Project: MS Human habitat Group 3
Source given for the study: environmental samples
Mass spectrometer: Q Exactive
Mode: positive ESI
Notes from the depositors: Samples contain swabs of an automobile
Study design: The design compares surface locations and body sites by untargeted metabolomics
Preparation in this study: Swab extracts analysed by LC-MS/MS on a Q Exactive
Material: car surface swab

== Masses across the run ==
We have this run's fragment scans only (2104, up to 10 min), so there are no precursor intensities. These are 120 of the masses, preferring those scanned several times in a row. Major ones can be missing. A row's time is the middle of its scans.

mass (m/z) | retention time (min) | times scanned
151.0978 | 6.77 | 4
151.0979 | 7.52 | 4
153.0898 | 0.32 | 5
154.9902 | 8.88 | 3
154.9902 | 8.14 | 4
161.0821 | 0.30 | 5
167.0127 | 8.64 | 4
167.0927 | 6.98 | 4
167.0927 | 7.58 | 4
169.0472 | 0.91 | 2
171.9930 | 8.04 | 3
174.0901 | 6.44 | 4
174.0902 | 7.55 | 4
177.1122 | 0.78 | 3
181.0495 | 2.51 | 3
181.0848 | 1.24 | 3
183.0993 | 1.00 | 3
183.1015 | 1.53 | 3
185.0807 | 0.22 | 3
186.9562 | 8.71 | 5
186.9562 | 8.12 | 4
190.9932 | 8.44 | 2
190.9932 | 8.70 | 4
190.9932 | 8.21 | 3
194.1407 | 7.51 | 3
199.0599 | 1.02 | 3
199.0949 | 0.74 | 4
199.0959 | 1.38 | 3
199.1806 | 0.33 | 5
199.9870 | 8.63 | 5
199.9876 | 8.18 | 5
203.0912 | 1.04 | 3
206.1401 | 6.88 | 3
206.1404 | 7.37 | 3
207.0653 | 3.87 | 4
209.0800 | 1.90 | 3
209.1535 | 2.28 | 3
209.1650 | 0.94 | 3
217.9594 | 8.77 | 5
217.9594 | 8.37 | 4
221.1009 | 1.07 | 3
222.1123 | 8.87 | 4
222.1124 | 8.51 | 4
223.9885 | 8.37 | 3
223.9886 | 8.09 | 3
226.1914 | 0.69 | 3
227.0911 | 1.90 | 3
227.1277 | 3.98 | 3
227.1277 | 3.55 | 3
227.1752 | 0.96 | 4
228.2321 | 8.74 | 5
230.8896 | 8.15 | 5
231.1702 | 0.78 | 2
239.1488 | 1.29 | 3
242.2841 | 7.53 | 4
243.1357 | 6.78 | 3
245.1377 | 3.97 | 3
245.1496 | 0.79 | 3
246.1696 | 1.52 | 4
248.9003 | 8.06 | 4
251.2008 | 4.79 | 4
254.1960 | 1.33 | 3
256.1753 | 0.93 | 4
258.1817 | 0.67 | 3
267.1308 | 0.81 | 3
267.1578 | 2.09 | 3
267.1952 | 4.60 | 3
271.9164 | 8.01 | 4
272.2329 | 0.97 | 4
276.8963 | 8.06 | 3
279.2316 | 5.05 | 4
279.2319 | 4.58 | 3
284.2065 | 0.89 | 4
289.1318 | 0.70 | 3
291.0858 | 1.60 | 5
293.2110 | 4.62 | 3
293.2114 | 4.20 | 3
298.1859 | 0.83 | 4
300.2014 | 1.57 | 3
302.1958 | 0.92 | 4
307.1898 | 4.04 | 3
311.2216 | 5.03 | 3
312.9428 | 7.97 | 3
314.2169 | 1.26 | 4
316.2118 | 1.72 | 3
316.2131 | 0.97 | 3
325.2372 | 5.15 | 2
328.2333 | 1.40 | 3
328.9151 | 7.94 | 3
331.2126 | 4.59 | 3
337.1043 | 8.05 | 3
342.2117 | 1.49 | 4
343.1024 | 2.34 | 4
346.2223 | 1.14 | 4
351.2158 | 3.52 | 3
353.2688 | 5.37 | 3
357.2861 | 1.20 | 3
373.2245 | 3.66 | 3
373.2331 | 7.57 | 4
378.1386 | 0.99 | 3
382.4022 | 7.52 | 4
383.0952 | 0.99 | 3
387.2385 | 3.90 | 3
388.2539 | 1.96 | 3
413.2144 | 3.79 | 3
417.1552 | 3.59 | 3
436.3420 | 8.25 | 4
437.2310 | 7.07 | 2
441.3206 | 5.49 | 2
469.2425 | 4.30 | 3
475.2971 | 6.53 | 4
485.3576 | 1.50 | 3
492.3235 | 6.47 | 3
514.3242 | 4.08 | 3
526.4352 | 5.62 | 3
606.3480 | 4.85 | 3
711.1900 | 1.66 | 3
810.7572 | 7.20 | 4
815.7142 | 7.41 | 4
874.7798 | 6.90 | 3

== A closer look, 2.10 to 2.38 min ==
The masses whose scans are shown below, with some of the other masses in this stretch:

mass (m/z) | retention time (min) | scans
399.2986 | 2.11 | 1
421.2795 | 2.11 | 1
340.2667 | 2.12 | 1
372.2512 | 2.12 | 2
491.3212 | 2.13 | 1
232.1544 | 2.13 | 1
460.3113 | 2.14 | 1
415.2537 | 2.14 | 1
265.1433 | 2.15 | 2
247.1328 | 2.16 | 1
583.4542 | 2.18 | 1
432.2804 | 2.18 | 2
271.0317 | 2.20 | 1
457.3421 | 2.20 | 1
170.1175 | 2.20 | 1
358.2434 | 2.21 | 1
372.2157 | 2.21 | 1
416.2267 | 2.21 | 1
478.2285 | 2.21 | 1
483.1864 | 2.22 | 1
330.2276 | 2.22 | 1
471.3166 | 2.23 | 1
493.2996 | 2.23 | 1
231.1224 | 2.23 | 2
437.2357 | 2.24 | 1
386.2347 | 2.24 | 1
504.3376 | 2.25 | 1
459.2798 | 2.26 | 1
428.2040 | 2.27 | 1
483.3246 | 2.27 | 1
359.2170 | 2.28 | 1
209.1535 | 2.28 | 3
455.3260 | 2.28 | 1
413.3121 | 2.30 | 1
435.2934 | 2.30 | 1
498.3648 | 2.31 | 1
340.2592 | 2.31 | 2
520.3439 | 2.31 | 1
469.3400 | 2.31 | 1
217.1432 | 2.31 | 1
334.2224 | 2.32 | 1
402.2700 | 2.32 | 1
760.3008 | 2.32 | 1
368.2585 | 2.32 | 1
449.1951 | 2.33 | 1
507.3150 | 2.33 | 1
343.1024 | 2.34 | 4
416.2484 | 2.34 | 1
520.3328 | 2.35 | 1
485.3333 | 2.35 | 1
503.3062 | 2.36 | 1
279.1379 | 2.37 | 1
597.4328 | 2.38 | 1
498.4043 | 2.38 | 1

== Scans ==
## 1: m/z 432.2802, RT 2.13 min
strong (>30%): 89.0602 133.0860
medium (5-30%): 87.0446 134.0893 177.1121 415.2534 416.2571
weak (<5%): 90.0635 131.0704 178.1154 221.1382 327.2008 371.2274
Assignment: Likely Nonaethylene glycol, OCCOCCOCCOCCOCCOCCOCCOCCOCCO (C18H38O10, [M+NH4]+).
Chance of each structure for C18H38O10 [M+NH4]+: Nonaethylene glycol, OCCOCCOCCOCCOCCOCCOCCOCCOCCO 88% | not listed 12%
Peak formulas, by exact mass: 415.2534: C18H39O10+ (loss of NH3) | 221.1382: C10H21O5+ from *CCOCCOCCOCCOCCO | 177.1121: C8H17O4+ from *CCOCCOCCOCCO | 89.0602: C4H9O2+ from *CCOCCO | 87.0446: C4H7O2+

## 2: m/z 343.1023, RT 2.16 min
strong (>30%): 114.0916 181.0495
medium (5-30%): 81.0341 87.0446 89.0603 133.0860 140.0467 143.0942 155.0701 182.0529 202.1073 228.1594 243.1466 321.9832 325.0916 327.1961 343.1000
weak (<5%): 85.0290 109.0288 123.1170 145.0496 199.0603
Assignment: Tentatively COc1cc(C(=O)OCC2OC(O)C(O)C(O)C2O)cc(OC)c1O or a related isomer (C15H20O10, [M+H-H2O]+).
Chance of each structure for C15H20O10 [M+H-H2O]+: COc1cc(C(=O)OCC2OC(O)C(O)C(O)C2O)cc(OC)c1O 38% | Benzoic acid + 1O, 2MeO, O-Hex, COc1cc(C(=O)OC2OC(CO)C(O)C(O)C2O)cc(OC)c1O 9% | not listed 53%
Peak formulas, by exact mass: 343.1000: C15H19O9+ precursor | 325.0916: C15H17O8+ (loss of H2O) | 181.0495: C9H9O4+ | 155.0701: C8H11O3+ | 123.1170: C9H15+ | 109.0288: C6H5O2+ | 89.0603: C4H9O2+ | 87.0446: C4H7O2+ | 85.0290: C4H5O2+ | 81.0341: C5H5O+

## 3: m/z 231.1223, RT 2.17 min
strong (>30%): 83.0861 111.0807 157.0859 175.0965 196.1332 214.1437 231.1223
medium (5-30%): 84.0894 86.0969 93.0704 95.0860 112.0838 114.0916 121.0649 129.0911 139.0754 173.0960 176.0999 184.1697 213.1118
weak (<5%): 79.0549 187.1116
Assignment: The ion is C11H19O5+. A better scan would help confirm this.
Chance of each structure for C11H18O5 [M+H]+: 8-(oxiran-2-ylmethoxy)-8-oxooctanoic acid, O=C(O)CCCCCCC(=O)OCC1CO1 22% | O=C1CCCCCCC(=O)OC(CO)CO1 (in silico) 3% | not listed 75%
Peak formulas, by exact mass: 231.1223: C11H19O5+ precursor | 213.1118: C11H17O4+ (loss of H2O) | 175.0965: C8H15O4+ (loss of C3H4O) | 157.0859: C8H13O3+ (loss of C3H6O2) | 139.0754: C8H11O2+ (loss of C3H8O3) | 129.0911: C7H13O2+ | 121.0649: C8H9O+ | 111.0807: C7H11O+ | 95.0860: C7H11+ | 93.0704: C7H9+ | 83.0861: C6H11+ | 79.0549: C6H7+

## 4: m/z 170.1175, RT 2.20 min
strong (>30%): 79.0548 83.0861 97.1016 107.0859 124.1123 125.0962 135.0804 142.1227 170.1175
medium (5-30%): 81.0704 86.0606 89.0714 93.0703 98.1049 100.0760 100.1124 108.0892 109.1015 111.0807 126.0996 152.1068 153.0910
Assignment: The ion is C9H16NO2+.
Chance of each structure for C9H17NO3 [M+H-H2O]+: 9-amino-9-oxononanoic acid, NC(=O)CCCCCCCC(=O)O 10% | not listed 90%
Peak formulas, by exact mass: 170.1175: C9H16NO2+ precursor | 153.0910: C9H13O2+ (loss of NH3) | 152.1068: C9H14NO+ (loss of H2O) | 142.1227: C8H16NO+ (loss of CO) | 135.0804: C9H11O+ (loss of H2O + NH3) | 125.0962: C8H13O+ (loss of CH3NO) | 124.1123: C8H14N+ (loss of CH2O2) | 111.0807: C7H11O+ (loss of C2H5NO) | 109.1015: C8H13+ (loss of CH3NO2) | 107.0859: C8H11+ (loss of CH5NO2) | 100.1124: C6H14N+ (loss of C3H2O2) | 100.0760: C5H10NO+ (loss of C4H6O) | 97.1016: C7H13+ (loss of C2H3NO2) | 93.0703: C7H9+ (loss of C2H7NO2) | 86.0606: C4H8NO+ (loss of C5H8O) | 83.0861: C6H11+ (loss of C3H5NO2) | 81.0704: C6H9+ (loss of C3H7NO2) | 79.0548: C6H7+ (loss of C3H9NO2)

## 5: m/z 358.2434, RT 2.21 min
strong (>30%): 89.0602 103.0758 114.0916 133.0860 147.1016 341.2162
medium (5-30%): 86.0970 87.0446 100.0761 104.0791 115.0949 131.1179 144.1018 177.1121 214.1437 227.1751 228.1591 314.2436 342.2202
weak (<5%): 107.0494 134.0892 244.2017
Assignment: The ion is C15H36NO8+. Likely class: Organooxygen compounds.
Peak formulas, by exact mass: 341.2162: C15H33O8+ (loss of NH3) | 228.1591: C12H22NO3+ | 177.1121: C8H17O4+ | 147.1016: C7H15O3+ | 107.0494: C7H7O+ | 103.0758: C5H11O2+ | 89.0602: C4H9O2+ | 87.0446: C4H7O2+

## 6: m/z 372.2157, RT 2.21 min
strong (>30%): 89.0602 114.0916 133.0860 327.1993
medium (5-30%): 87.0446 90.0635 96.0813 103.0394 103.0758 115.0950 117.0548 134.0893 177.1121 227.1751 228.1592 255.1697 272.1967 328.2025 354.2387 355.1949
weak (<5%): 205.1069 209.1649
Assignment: Low-mass fragments fit 117.0548 C5H9O3+, 114.0916 C6H12NO+, 103.0758 C5H11O2+, 103.0394 C4H7O3+, 96.0813 C6H10N+, 89.0602 C4H9O2+, 87.0446 C4H7O2+. No confident formula. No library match.

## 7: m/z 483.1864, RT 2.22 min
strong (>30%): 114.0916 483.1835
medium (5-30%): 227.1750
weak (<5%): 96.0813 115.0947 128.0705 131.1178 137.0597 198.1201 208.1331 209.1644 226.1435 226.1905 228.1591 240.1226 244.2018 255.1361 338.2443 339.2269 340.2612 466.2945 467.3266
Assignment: Low-mass fragments fit 114.0916 C6H12NO+, 96.0813 C6H10N+. No confident formula. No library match.

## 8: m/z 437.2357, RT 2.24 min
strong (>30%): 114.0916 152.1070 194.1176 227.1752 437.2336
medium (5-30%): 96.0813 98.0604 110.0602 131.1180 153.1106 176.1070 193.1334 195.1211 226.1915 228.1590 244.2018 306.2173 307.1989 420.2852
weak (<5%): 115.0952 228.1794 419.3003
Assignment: Appears at about the same time as scan 1, and together they fit one molecule, C18H38O10, as [M+NH4]+ there and [M+Na]+ here. From this scan alone: Low-mass fragments fit 114.0916 C6H12NO+, 110.0602 C6H8NO+, 98.0604 C5H8NO+, 96.0813 C6H10N+. No confident formula. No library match.

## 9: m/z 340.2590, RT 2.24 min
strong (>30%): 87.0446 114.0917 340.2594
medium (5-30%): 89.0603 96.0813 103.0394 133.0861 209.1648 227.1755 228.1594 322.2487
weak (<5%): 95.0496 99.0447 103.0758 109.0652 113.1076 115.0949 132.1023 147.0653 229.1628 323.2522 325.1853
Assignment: Ion formula probably C18H34N3O3+.
Peak formulas, by exact mass: 340.2594: C18H34N3O3+ precursor | 322.2487: C18H32N3O2+ (loss of H2O) | 228.1594: C12H22NO3+ | 227.1755: C12H23N2O2+ | 209.1648: C12H21N2O+ | 114.0917: C6H12NO+ | 113.1076: C6H13N2+ | 103.0758: C5H11O2+ | 103.0394: C4H7O3+ | 96.0813: C6H10N+ | 87.0446: C4H7O2+

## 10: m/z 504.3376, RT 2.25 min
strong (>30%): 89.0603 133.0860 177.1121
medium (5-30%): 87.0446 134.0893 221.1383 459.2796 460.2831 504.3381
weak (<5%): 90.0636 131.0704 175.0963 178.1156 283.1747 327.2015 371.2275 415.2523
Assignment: Tentatively CCOCCOCCOCCOCCOCCOCCOCCOCCOCCOCCO (C22H46O11, [M+NH4]+).
Chance of each structure for C22H46O11 [M+NH4]+: CCOCCOCCOCCOCCOCCOCCOCCOCCOCCOCCO 64% | OCCOCCOCCOCCOCCCCOCCOCCOCCOCCOCCO 3% | not listed 33%
Peak formulas, by exact mass: 504.3381: C22H50NO11+ precursor | 459.2796: C20H43O11+ (loss of C2H7N) | 221.1383: C10H21O5+ | 177.1121: C8H17O4+ | 89.0603: C4H9O2+ | 87.0446: C4H7O2+

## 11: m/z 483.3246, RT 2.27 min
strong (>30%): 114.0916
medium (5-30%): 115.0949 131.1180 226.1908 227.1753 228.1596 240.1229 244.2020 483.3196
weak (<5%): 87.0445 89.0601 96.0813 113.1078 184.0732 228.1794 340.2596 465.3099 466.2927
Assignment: Low-mass fragments fit 114.0916 C6H12NO+. Tentative formulas, best first: C26H47N2O4S+ 0.32. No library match.

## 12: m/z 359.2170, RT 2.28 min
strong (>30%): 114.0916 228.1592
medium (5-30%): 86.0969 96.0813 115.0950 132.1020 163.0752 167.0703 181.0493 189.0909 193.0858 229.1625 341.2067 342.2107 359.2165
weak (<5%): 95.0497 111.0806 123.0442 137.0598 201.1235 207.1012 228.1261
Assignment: Ion formula probably C17H31N2O6+.
Peak formulas, by exact mass: 359.2165: C17H31N2O6+ precursor | 341.2067: C17H29N2O5+ (loss of H2O) | 228.1592: C12H22NO3+ | 193.0858: C11H13O3+ | 189.0909: C12H13O2+ | 181.0493: C9H9O4+ | 167.0703: C9H11O3+ | 163.0752: C10H11O2+ | 137.0598: C8H9O2+ | 132.1020: C6H14NO2+ | 114.0916: C6H12NO+ | 96.0813: C6H10N+ | 86.0969: C5H12N+

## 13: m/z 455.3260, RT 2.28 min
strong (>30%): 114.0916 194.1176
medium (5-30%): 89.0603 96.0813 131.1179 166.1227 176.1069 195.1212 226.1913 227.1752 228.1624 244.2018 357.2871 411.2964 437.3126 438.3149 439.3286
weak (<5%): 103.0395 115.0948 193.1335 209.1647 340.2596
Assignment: Low-mass fragments fit 114.0916 C6H12NO+, 96.0813 C6H10N+, 89.0603 C4H9O2+. No confident formula. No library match.

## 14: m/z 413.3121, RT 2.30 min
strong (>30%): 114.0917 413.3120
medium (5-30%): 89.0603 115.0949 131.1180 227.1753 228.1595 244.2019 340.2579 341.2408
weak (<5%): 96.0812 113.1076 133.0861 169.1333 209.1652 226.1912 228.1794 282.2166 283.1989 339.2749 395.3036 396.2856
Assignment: Ion formula probably C21H41N4O4+.
Peak formulas, by exact mass: 413.3120: C21H41N4O4+ precursor | 396.2856: C21H38N3O4+ (loss of NH3) | 244.2019: C12H26N3O2+ | 228.1595: C12H22NO3+ | 227.1753: C12H23N2O2+ | 226.1912: C12H24N3O+ | 131.1180: C6H15N2O+ | 114.0917: C6H12NO+ | 96.0812: C6H10N+

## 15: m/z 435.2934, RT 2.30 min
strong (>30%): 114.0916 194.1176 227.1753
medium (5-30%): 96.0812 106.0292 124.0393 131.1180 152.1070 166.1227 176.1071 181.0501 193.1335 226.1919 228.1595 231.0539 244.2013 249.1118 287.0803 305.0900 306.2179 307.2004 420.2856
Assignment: Low-mass fragments fit 114.0916 C6H12NO+, 96.0812 C6H10N+. No confident formula. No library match.

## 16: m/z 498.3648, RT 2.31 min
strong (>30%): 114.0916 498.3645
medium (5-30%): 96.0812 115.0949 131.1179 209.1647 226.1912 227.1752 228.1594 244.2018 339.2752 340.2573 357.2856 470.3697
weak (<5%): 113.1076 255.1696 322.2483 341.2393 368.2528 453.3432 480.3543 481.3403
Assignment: Likely formula C25H47N5O5 ([M+H]+, ion C25H48N5O5+).
Chance of each structure for C25H47N5O5 [M+H]+: NC(=O)CCCCCNC(=O)CCCCCNC(=O)CCCCCNC(=O)CCCCCNC=O (in silico) 18% | not listed 82%
Peak formulas, by exact mass: 498.3645: C25H48N5O5+ precursor | 481.3403: C25H45N4O5+ (loss of NH3) | 470.3697: C24H48N5O4+ (loss of CO) | 453.3432: C24H45N4O4+ (loss of CH3NO) | 357.2856: C18H37N4O3+ | 340.2573: C13H34N5O5+ | 339.2752: C18H35N4O2+ | 244.2018: C12H26N3O2+ | 228.1594: C12H22NO3+ | 227.1752: C12H23N2O2+ | 226.1912: C12H24N3O+ | 209.1647: C12H21N2O+ | 131.1179: C6H15N2O+ | 114.0916: C6H12NO+ | 96.0812: C6H10N+

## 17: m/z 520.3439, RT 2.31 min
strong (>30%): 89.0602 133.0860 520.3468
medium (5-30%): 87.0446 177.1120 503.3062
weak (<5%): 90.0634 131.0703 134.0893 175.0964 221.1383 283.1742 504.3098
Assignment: Ion formula probably C25H47N5NaO5+. This ion alone may not settle the call.
Peak formulas, by exact mass: 520.3468: C25H47N5NaO5+ precursor | 87.0446: C4H7O2+

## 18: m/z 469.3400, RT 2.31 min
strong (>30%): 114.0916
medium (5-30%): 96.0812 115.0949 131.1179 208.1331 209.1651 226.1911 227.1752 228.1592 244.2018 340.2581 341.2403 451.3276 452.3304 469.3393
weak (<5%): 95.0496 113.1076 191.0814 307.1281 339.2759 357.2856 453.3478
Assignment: Likely formula C24H44N4O5 ([M+H]+, ion C24H45N4O5+).
Chance of each structure for C24H44N4O5 [M+H]+: CC(=O)CCCC(=O)NCCCCCC(=O)NCCCCCC(=O)NCCCCCC(N)=O (in silico) 12% | not listed 88%
Peak formulas, by exact mass: 469.3393: C24H45N4O5+ precursor | 451.3276: C24H43N4O4+ (loss of H2O) | 339.2759: C18H35N4O2+ | 244.2018: C12H26N3O2+ | 228.1592: C12H22NO3+ | 227.1752: C12H23N2O2+ | 226.1911: C12H24N3O+ | 209.1651: C12H21N2O+ | 208.1331: C12H18NO2+ | 131.1179: C6H15N2O+ | 114.0916: C6H12NO+ | 96.0812: C6H10N+ | 95.0496: C6H7O+

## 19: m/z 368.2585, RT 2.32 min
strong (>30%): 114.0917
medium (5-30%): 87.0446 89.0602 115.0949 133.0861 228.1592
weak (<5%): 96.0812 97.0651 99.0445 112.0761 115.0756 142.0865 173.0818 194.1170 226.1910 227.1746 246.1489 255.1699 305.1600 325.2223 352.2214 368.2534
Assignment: Ion formula probably C24H34NO2+.
Peak formulas, by exact mass: 114.0917: C6H12NO+ | 99.0445: C5H7O2+ | 96.0812: C6H10N+ | 87.0446: C4H7O2+

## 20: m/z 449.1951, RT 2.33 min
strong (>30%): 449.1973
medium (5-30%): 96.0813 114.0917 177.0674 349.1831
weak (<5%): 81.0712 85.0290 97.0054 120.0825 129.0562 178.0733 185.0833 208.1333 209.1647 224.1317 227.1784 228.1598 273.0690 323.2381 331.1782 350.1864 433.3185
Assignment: Low-mass fragments fit 114.0917 C6H12NO+, 96.0813 C6H10N+, 85.0290 C4H5O2+. No confident formula. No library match.

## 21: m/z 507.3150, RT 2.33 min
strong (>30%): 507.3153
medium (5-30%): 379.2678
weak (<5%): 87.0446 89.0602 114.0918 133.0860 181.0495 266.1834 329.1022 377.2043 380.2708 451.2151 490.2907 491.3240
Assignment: Likely formula C24H44N4O6 ([M+Na]+, ion C24H44N4NaO6+). This ion alone may not settle the call.
Peak formulas, by exact mass: 507.3153: C24H44N4NaO6+ precursor | 490.2907: C24H41N3NaO6+ (loss of NH3) | 379.2678: C18H36N4NaO3+ | 377.2043: C18H30N2NaO5+ | 266.1834: C12H25N3NaO2+ | 114.0918: C6H12NO+ | 87.0446: C4H7O2+

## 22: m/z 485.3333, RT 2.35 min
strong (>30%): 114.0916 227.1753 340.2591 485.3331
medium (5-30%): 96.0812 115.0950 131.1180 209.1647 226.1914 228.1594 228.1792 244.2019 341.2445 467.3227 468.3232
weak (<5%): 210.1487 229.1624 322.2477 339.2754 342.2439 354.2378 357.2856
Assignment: Appears at about the same time as scan 21, and together they fit one molecule, C24H44N4O6, as [M+Na]+ there and [M+H]+ here. That would make the ion C24H45N4O6+.
Peak formulas, by exact mass: 485.3331: C24H45N4O6+ precursor | 467.3227: C24H43N4O5+ (loss of H2O) | 341.2445: C18H33N2O4+ | 340.2591: C18H34N3O3+ | 244.2019: C12H26N3O2+ | 228.1594: C12H22NO3+ | 227.1753: C12H23N2O2+ | 226.1914: C12H24N3O+ | 209.1647: C12H21N2O+ | 131.1180: C6H15N2O+ | 114.0916: C6H12NO+ | 96.0812: C6H10N+

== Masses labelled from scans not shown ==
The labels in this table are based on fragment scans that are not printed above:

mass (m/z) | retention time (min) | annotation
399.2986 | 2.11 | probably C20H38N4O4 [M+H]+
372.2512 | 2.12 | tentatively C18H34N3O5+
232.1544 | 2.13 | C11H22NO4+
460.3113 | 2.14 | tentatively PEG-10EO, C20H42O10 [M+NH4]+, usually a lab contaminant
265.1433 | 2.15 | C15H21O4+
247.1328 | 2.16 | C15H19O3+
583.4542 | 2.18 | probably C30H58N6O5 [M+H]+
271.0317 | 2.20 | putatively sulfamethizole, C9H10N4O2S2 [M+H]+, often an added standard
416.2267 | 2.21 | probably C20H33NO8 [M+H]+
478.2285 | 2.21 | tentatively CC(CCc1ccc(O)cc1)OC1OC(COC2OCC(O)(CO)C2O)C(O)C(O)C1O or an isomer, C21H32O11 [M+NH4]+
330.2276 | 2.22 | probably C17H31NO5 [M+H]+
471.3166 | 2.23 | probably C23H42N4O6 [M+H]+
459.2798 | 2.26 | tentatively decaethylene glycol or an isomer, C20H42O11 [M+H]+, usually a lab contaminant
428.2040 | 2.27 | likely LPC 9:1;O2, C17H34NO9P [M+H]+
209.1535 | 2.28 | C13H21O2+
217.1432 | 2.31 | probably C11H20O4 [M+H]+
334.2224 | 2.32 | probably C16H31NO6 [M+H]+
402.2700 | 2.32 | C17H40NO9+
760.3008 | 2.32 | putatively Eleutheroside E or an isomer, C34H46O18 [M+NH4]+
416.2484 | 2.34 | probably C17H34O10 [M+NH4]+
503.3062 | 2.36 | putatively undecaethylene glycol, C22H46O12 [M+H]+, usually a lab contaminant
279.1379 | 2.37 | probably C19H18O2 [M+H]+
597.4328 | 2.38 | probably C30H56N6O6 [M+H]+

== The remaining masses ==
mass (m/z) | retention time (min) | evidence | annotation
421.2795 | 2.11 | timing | probably [M+Na]+ of the molecule that gives 399.2986 (C20H38N4O4)
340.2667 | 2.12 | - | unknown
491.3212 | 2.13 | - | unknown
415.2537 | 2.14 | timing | probably [M+H]+ of the molecule that gives 432.2804 (likely Nonaethylene glycol), usually a lab contaminant
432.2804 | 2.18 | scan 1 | likely Nonaethylene glycol, C18H38O10 [M+NH4]+, usually a lab contaminant
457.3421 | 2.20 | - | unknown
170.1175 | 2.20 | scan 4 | C9H16NO2+
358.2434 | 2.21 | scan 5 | C15H36NO8+
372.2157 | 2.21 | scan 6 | unknown
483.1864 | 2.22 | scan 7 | unknown
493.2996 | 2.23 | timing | probably [M+Na]+ of the molecule that gives 471.3166 (C23H42N4O6)
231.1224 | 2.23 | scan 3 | probably C11H19O5+
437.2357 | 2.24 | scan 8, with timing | probably [M+Na]+ of the molecule that gives 432.2804 (likely Nonaethylene glycol), usually a lab contaminant
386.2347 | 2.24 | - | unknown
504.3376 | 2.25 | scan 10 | tentatively CCOCCOCCOCCOCCOCCOCCOCCOCCOCCOCCO, C22H46O11 [M+NH4]+, usually a lab contaminant
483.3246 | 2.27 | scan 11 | unknown
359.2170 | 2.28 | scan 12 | tentatively C17H31N2O6+
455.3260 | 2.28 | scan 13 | unknown
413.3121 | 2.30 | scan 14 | tentatively C21H41N4O4+
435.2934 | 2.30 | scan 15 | unknown
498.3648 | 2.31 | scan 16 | probably C25H47N5O5 [M+H]+
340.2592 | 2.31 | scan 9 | tentatively C18H34N3O3+
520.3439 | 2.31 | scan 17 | tentatively C25H47N5NaO5+
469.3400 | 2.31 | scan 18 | probably C24H44N4O5 [M+H]+
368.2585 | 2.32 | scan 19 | tentatively C24H34NO2+
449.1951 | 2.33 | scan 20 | unknown
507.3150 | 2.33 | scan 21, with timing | probably [M+Na]+ of the molecule that gives 485.3333 (C24H44N4O6)
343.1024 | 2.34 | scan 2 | tentatively COc1cc(C(=O)OCC2OC(O)C(O)C(O)C2O)cc(OC)c1O or an isomer, C15H20O10 [M+H-H2O]+
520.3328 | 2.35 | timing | probably [M+NH4]+ of the molecule that gives 503.3062 (putatively undecaethylene glycol), usually a lab contaminant
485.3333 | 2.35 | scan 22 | probably C24H44N4O6 [M+H]+
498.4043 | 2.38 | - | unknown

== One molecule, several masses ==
- At 2.11 min, 2 masses probably come from one molecule, C20H38N4O4: 399.2986 [M+H]+ and 421.2795 [M+Na]+.
- At 2.18 min, 3 masses probably come from one molecule, likely Nonaethylene glycol (C18H38O10), usually a lab contaminant: 432.2804 [M+NH4]+, 415.2537 [M+H]+ and 437.2357 [M+Na]+.
- At 2.23 min, 2 masses probably come from one molecule, C23H42N4O6: 471.3166 [M+H]+ and 493.2996 [M+Na]+.
- At 2.35 min, 2 masses probably come from one molecule, C24H44N4O6: 485.3333 [M+H]+ and 507.3150 [M+Na]+.
- At 2.36 min, 2 masses probably come from one molecule, putatively undecaethylene glycol (C22H46O12), usually a lab contaminant: 503.3062 [M+H]+ and 520.3328 [M+NH4]+.